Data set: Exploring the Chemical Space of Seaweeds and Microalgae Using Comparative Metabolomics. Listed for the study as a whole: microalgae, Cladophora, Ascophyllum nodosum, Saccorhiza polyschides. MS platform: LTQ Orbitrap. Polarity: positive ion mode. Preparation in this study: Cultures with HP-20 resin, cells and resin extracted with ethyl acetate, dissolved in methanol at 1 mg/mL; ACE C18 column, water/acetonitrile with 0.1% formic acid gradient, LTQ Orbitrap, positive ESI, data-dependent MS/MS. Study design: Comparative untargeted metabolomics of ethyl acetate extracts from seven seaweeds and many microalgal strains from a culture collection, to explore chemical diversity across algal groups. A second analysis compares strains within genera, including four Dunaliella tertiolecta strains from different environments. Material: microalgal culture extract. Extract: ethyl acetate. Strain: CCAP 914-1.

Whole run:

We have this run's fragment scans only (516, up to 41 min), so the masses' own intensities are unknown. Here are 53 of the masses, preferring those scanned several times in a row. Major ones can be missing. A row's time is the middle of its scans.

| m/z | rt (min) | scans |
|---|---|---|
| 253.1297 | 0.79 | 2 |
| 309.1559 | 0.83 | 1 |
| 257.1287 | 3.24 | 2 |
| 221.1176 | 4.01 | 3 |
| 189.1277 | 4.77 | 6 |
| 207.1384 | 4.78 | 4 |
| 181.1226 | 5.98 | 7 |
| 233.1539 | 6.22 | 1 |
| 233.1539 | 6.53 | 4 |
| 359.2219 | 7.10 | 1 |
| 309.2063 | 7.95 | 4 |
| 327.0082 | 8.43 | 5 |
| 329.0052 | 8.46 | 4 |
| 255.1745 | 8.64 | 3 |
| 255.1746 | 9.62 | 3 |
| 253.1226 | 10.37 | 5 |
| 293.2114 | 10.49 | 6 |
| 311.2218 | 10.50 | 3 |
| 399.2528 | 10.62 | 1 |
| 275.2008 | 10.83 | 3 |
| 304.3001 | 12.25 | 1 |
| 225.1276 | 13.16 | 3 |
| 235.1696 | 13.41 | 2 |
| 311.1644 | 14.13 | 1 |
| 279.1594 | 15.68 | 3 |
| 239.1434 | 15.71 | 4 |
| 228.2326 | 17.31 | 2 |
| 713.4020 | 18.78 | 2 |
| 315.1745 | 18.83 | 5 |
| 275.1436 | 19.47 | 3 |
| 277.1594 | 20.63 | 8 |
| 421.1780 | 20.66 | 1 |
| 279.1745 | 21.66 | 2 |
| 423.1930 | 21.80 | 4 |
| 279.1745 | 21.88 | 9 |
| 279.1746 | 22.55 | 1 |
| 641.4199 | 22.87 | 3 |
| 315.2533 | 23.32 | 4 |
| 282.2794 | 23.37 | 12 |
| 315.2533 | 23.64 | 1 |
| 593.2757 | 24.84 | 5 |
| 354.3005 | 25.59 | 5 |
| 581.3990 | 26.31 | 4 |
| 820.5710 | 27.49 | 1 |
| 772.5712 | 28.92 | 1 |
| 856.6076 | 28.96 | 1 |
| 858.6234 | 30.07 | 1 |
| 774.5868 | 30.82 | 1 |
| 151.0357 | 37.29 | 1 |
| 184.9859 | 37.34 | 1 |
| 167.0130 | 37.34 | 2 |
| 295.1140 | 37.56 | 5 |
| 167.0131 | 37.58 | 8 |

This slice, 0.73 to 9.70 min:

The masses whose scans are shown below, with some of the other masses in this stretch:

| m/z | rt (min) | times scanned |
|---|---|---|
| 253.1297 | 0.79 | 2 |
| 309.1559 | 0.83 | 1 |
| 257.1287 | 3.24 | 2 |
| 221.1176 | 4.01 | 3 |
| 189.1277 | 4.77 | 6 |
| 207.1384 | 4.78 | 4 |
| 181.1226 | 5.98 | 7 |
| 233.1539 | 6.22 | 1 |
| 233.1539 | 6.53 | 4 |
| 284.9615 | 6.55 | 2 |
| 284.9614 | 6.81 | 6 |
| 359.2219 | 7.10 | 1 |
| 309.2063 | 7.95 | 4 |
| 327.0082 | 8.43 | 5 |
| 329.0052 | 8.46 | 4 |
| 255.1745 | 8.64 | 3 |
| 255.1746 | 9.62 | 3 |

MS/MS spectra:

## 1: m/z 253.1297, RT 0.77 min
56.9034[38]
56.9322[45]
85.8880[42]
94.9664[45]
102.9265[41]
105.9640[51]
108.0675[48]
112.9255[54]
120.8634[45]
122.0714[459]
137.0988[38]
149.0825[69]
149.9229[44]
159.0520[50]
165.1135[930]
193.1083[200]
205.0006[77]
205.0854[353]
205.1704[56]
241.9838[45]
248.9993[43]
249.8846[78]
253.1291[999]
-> Mass differences fit C2H4O2 to 193.1083. Fragments with one fitting formula: 165.1135 C8H13N4+, 149.0825 C7H9N4+, 122.0714 C6H8N3+.

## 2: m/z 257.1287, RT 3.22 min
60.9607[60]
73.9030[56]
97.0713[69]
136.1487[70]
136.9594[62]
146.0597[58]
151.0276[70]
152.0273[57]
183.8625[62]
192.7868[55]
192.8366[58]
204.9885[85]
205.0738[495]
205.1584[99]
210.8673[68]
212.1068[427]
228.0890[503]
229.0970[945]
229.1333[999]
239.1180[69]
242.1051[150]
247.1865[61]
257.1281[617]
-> Composition C15H17N2O2+; not identified further.
Peaks:
- m/z 146.0597 C9H8NO+
- m/z 212.1068 C14H14NO+ (CH3NO lost)
- m/z 228.0890 C13H12N2O2+•
- m/z 229.0970 C13H13N2O2+ (C2H4 lost)
- m/z 229.1333 C14H17N2O+ (CO lost)
- m/z 239.1180 C15H15N2O+ (H2O lost)
- m/z 242.1051 C14H14N2O2+•
- m/z 257.1281 precursor

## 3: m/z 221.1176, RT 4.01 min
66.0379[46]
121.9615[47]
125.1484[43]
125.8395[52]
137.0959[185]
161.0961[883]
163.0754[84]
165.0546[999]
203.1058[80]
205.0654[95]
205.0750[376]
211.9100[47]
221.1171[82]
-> Composition C13H17O3+; not identified further.
Peaks:
- m/z 137.0959 C9H13O+ (C4H4O2 lost)
- m/z 161.0961 C11H13O+ (C2H4O2 lost)
- m/z 163.0754 C10H11O2+ (C3H6O lost)
- m/z 165.0546 C9H9O3+ (C4H8 lost)
- m/z 203.1058 C13H15O2+ (H2O lost)
- m/z 221.1171 precursor

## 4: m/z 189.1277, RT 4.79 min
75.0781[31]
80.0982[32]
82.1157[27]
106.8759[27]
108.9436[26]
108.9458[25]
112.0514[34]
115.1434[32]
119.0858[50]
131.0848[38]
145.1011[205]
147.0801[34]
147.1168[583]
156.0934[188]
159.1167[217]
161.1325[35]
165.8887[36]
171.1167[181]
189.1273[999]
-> Composition C13H17O+; not identified further.
Peaks:
- m/z 119.0858 C9H11+ (C4H6O lost)
- m/z 131.0848 C10H11+ (C3H6O lost)
- m/z 145.1011 C11H13+ (C2H4O lost)
- m/z 147.0801 C10H11O+ (C3H6 lost)
- m/z 147.1168 C11H15+ (C2H2O lost)
- m/z 156.0934 C12H12+•
- m/z 159.1167 C12H15+ (CH2O lost)
- m/z 161.1325 C12H17+ (CO lost)
- m/z 171.1167 C13H15+ (H2O lost)
- m/z 189.1273 precursor

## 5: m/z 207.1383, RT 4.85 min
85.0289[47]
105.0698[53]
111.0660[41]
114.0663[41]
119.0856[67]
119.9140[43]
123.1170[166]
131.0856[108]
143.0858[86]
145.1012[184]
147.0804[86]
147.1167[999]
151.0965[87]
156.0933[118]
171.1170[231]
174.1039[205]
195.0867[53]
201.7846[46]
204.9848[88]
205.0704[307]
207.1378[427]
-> Composition C13H19O2+; not identified further.
Peaks:
- m/z 85.0289 C4H5O2+
- m/z 105.0698 C8H9+
- m/z 119.0856 C9H11+ (C4H8O2 lost)
- m/z 123.1170 C9H15+ (C4H4O2 lost)
- m/z 131.0856 C10H11+ (C3H8O2 lost)
- m/z 143.0858 C11H11+
- m/z 145.1012 C11H13+ (C2H6O2 lost)
- m/z 147.0804 C10H11O+ (C3H8O lost)
- m/z 147.1167 C11H15+ (C2H4O2 lost)
- m/z 156.0933 C12H12+•
- m/z 171.1170 C13H15+ (2 H2O lost)
- m/z 174.1039 C12H14O+•
- m/z 207.1378 precursor

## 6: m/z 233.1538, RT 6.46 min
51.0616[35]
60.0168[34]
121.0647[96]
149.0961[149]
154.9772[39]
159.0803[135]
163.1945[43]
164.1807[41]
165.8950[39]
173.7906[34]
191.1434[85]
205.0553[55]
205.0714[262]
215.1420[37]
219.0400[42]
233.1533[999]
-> Tentative composition C15H21O2+.

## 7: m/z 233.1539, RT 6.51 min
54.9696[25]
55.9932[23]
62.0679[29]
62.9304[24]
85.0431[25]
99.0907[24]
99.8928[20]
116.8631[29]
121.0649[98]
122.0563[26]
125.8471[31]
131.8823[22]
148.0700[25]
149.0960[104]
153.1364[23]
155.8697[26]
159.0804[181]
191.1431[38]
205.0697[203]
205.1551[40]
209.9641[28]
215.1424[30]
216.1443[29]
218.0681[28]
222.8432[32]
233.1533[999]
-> Tentative composition C15H21O2+.

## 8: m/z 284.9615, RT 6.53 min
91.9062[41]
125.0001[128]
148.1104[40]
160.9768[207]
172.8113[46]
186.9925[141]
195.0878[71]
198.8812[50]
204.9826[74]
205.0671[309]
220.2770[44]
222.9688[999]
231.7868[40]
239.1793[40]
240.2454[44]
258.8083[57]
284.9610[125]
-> Likely Tris(2-chloroethyl) phosphate, O=P(OCCCl)(OCCCl)OCCCl (C6H12Cl3O4P, [M+H]+). This scan alone may not settle the call.
Chance of each structure for C6H12Cl3O4P [M+H]+:
- 0.84 Tris(2-chloroethyl) phosphate, O=P(OCCCl)(OCCCl)OCCCl
- 0.16 not listed

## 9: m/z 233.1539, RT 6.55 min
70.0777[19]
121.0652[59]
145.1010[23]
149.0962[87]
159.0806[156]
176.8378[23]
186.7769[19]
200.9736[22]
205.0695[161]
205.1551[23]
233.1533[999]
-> Tentative composition C15H21O2+.
Peaks:
- m/z 121.0652 C8H9O+
- m/z 145.1010 C11H13+ (C4H8O2 lost)
- m/z 149.0962 C10H13O+ (C5H8O lost)
- m/z 159.0806 C11H11O+ (C4H10O lost)
- m/z 233.1533 precursor
Chance of each structure for C15H20O2 [M+H]+:
- 0.11 Caespitenone, CC1(C)CC2CC2(C)C2=CC(=O)C3(C)OC23C1
- 0.89 not listed

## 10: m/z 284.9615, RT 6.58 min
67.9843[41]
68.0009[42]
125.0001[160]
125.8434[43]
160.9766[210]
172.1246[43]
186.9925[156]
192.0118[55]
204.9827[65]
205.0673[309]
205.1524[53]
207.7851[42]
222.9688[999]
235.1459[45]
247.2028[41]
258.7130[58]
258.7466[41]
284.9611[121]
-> Likely Tris(2-chloroethyl) phosphate, O=P(OCCCl)(OCCCl)OCCCl (C6H12Cl3O4P, [M+H]+). This scan alone may not settle the call.
Chance of each structure for C6H12Cl3O4P [M+H]+:
- 0.84 Tris(2-chloroethyl) phosphate, O=P(OCCCl)(OCCCl)OCCCl
- 0.16 not listed

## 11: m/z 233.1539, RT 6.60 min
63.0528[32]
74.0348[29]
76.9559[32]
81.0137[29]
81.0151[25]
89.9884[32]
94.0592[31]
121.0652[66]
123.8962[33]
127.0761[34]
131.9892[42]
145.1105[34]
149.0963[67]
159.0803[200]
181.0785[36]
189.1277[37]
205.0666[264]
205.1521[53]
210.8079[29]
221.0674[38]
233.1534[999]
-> Tentative composition C15H21O2+.

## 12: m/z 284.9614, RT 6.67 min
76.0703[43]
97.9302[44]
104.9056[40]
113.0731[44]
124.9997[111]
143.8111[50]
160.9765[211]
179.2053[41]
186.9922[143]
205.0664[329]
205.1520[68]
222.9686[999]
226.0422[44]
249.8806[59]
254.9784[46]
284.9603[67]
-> Likely Tris(2-chloroethyl) phosphate, O=P(OCCCl)(OCCCl)OCCCl (C6H12Cl3O4P, [M+H]+). Class: Organic phosphoric acids and derivatives. This scan alone may not settle the call.
Chance of each structure for C6H12Cl3O4P [M+H]+:
- 0.89 Tris(2-chloroethyl) phosphate, O=P(OCCCl)(OCCCl)OCCCl
- 0.11 not listed

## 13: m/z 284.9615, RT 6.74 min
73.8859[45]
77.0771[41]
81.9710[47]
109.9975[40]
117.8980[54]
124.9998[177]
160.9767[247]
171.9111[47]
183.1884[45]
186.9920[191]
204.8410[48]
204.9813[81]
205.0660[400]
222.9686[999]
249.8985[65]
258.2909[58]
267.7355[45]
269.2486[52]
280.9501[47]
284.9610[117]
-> Likely Tris(2-chloroethyl) phosphate, O=P(OCCCl)(OCCCl)OCCCl (C6H12Cl3O4P, [M+H]+). This scan alone may not settle the call.
Chance of each structure for C6H12Cl3O4P [M+H]+:
- 0.84 Tris(2-chloroethyl) phosphate, O=P(OCCCl)(OCCCl)OCCCl
- 0.16 not listed

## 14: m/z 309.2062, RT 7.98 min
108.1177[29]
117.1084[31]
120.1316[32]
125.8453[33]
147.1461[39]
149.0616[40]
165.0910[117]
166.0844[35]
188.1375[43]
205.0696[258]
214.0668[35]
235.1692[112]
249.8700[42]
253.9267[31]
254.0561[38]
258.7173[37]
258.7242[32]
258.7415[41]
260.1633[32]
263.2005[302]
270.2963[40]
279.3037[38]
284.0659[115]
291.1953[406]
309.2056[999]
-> Ion C18H29O4+, likely [M+H]+ of C18H28O4; structure open.
Peaks:
- m/z 165.0910 C10H13O2+
- m/z 235.1692 C15H23O2+ (C3H6O2 lost)
- m/z 263.2005 C17H27O2+ (CH2O2 lost)
- m/z 291.1953 C18H27O3+ (H2O lost)
- m/z 309.2056 precursor

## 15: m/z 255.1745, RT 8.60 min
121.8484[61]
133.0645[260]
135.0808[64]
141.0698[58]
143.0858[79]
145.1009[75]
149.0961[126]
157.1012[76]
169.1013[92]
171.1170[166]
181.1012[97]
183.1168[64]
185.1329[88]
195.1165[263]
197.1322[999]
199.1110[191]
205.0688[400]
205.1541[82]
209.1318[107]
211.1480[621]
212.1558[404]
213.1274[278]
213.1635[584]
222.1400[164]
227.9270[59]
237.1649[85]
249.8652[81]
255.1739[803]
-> Composition C18H23O+; not identified further.
Peaks:
- m/z 133.0645 C9H9O+
- m/z 135.0808 C9H11O+
- m/z 141.0698 C11H9+
- m/z 143.0858 C11H11+
- m/z 145.1009 C11H13+
- m/z 149.0961 C10H13O+
- m/z 157.1012 C12H13+ (C6H10O lost)
- m/z 169.1013 C13H13+ (C5H10O lost)
- m/z 171.1170 C13H15+ (C5H8O lost)
- m/z 181.1012 C14H13+ (C4H10O lost)
- m/z 183.1168 C14H15+ (C4H8O lost)
- m/z 185.1329 C14H17+ (C4H6O lost)
- m/z 195.1165 C15H15+ (C3H8O lost)
- m/z 197.1322 C15H17+ (C3H6O lost)
- m/z 199.1110 C14H15O+ (C4H8 lost)
- m/z 209.1318 C16H17+ (C2H6O lost)
- m/z 211.1480 C16H19+ (C2H4O lost)
- m/z 212.1558 C16H20+•
- m/z 213.1274 C15H17O+ (C3H6 lost)
- m/z 213.1635 C16H21+ (C2H2O lost)
- m/z 222.1400 C17H18+•
- m/z 255.1739 precursor

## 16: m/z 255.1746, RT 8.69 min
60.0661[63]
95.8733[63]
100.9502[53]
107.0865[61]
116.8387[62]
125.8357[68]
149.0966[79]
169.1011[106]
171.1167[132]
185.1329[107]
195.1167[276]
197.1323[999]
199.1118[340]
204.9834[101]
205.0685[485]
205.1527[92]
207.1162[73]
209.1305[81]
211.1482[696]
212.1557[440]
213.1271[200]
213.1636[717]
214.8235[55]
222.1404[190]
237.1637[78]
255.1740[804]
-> Composition C18H23O+; not identified further.
Peaks:
- m/z 149.0966 C10H13O+
- m/z 169.1011 C13H13+ (C5H10O lost)
- m/z 171.1167 C13H15+ (C5H8O lost)
- m/z 185.1329 C14H17+ (C4H6O lost)
- m/z 195.1167 C15H15+ (C3H8O lost)
- m/z 197.1323 C15H17+ (C3H6O lost)
- m/z 199.1118 C14H15O+ (C4H8 lost)
- m/z 207.1162 C16H15+
- m/z 211.1482 C16H19+ (C2H4O lost)
- m/z 212.1557 C16H20+•
- m/z 213.1271 C15H17O+ (C3H6 lost)
- m/z 213.1636 C16H21+ (C2H2O lost)
- m/z 222.1404 C17H18+•
- m/z 237.1637 C18H21+ (H2O lost)
- m/z 255.1740 precursor

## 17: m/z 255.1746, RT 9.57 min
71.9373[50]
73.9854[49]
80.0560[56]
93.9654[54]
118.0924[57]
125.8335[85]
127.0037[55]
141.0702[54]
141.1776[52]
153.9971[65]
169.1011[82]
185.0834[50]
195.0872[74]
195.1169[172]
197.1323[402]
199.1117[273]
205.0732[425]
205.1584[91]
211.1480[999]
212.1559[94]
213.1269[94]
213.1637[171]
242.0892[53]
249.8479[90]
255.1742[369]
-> Composition C18H23O+; not identified further.
Peaks:
- m/z 141.0702 C11H9+
- m/z 169.1011 C13H13+ (C5H10O lost)
- m/z 195.1169 C15H15+ (C3H8O lost)
- m/z 197.1323 C15H17+ (C3H6O lost)
- m/z 199.1117 C14H15O+ (C4H8 lost)
- m/z 205.1584 C14H21O+ (C4H2 lost)
- m/z 211.1480 C16H19+ (C2H4O lost)
- m/z 213.1269 C15H17O+ (C3H6 lost)
- m/z 213.1637 C16H21+ (C2H2O lost)
- m/z 255.1742 precursor

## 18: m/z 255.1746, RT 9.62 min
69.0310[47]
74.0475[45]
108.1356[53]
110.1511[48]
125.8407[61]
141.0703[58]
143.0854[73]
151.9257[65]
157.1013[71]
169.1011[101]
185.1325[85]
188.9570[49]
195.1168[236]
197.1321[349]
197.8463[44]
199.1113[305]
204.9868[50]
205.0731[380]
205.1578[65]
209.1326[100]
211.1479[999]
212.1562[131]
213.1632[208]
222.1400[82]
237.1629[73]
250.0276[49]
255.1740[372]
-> Composition C18H23O+; not identified further.
Peaks:
- m/z 141.0703 C11H9+
- m/z 143.0854 C11H11+
- m/z 157.1013 C12H13+ (C6H10O lost)
- m/z 169.1011 C13H13+ (C5H10O lost)
- m/z 185.1325 C14H17+ (C4H6O lost)
- m/z 195.1168 C15H15+ (C3H8O lost)
- m/z 197.1321 C15H17+ (C3H6O lost)
- m/z 199.1113 C14H15O+ (C4H8 lost)
- m/z 205.1578 C14H21O+ (C4H2 lost)
- m/z 209.1326 C16H17+ (C2H6O lost)
- m/z 211.1479 C16H19+ (C2H4O lost)
- m/z 212.1562 C16H20+•
- m/z 213.1632 C16H21+ (C2H2O lost)
- m/z 237.1629 C18H21+ (H2O lost)
- m/z 255.1740 precursor

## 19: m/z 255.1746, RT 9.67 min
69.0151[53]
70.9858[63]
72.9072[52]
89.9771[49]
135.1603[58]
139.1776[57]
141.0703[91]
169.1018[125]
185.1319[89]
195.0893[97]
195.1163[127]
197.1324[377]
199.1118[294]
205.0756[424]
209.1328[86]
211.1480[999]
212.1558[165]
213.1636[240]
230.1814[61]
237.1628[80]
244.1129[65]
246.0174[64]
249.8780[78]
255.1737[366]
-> Composition C18H23O+; not identified further.
Peaks:
- m/z 141.0703 C11H9+
- m/z 169.1018 C13H13+ (C5H10O lost)
- m/z 185.1319 C14H17+ (C4H6O lost)
- m/z 195.1163 C15H15+ (C3H8O lost)
- m/z 197.1324 C15H17+ (C3H6O lost)
- m/z 199.1118 C14H15O+ (C4H8 lost)
- m/z 209.1328 C16H17+ (C2H6O lost)
- m/z 211.1480 C16H19+ (C2H4O lost)
- m/z 212.1558 C16H20+•
- m/z 213.1636 C16H21+ (C2H2O lost)
- m/z 237.1628 C18H21+ (H2O lost)
- m/z 255.1737 precursor

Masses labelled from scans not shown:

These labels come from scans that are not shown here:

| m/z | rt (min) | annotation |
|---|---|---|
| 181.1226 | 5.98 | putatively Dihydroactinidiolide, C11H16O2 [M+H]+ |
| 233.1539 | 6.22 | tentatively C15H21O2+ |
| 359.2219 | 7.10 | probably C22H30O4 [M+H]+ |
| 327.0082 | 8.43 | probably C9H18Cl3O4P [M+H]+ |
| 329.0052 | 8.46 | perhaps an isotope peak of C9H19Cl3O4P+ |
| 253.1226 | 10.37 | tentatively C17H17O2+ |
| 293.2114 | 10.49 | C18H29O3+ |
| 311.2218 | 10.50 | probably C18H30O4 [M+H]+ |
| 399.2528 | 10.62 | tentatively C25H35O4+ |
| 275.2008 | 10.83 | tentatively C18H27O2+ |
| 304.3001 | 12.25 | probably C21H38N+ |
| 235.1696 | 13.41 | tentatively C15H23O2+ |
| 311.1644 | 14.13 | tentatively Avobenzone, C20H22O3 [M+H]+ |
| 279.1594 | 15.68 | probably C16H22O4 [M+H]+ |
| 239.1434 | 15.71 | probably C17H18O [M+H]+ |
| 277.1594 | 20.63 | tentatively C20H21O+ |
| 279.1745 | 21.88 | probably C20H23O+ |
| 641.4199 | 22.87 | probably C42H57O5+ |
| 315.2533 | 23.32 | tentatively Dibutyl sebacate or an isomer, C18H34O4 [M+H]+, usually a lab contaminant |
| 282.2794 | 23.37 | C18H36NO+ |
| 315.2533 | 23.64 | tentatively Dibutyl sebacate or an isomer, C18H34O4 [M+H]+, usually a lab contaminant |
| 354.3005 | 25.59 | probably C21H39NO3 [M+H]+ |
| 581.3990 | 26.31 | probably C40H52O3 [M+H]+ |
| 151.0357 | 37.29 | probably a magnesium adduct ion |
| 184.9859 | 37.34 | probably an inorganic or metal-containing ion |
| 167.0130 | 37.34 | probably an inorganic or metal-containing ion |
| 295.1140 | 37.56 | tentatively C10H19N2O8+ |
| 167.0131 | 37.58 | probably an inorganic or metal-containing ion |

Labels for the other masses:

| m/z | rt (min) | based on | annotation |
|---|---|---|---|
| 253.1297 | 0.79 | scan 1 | not assigned |
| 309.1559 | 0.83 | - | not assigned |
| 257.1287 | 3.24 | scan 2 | C15H17N2O2+ |
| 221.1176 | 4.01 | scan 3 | C13H17O3+ |
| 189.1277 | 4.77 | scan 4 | C13H17O+ |
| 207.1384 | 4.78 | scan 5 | C13H19O2+ |
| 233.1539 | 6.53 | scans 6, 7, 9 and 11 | tentatively C15H21O2+ |
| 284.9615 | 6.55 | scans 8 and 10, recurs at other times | likely Tris(2-chloroethyl) phosphate, C6H12Cl3O4P [M+H]+, usually a lab contaminant (perhaps background, or a peak's tail) |
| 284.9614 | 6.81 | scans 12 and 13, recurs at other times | likely Tris(2-chloroethyl) phosphate, C6H12Cl3O4P [M+H]+, usually a lab contaminant (perhaps background, or a peak's tail) |
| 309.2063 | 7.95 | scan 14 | probably C18H28O4 [M+H]+ |
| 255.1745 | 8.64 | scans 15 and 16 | C18H23O+ |
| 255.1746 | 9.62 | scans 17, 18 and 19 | C18H23O+ |
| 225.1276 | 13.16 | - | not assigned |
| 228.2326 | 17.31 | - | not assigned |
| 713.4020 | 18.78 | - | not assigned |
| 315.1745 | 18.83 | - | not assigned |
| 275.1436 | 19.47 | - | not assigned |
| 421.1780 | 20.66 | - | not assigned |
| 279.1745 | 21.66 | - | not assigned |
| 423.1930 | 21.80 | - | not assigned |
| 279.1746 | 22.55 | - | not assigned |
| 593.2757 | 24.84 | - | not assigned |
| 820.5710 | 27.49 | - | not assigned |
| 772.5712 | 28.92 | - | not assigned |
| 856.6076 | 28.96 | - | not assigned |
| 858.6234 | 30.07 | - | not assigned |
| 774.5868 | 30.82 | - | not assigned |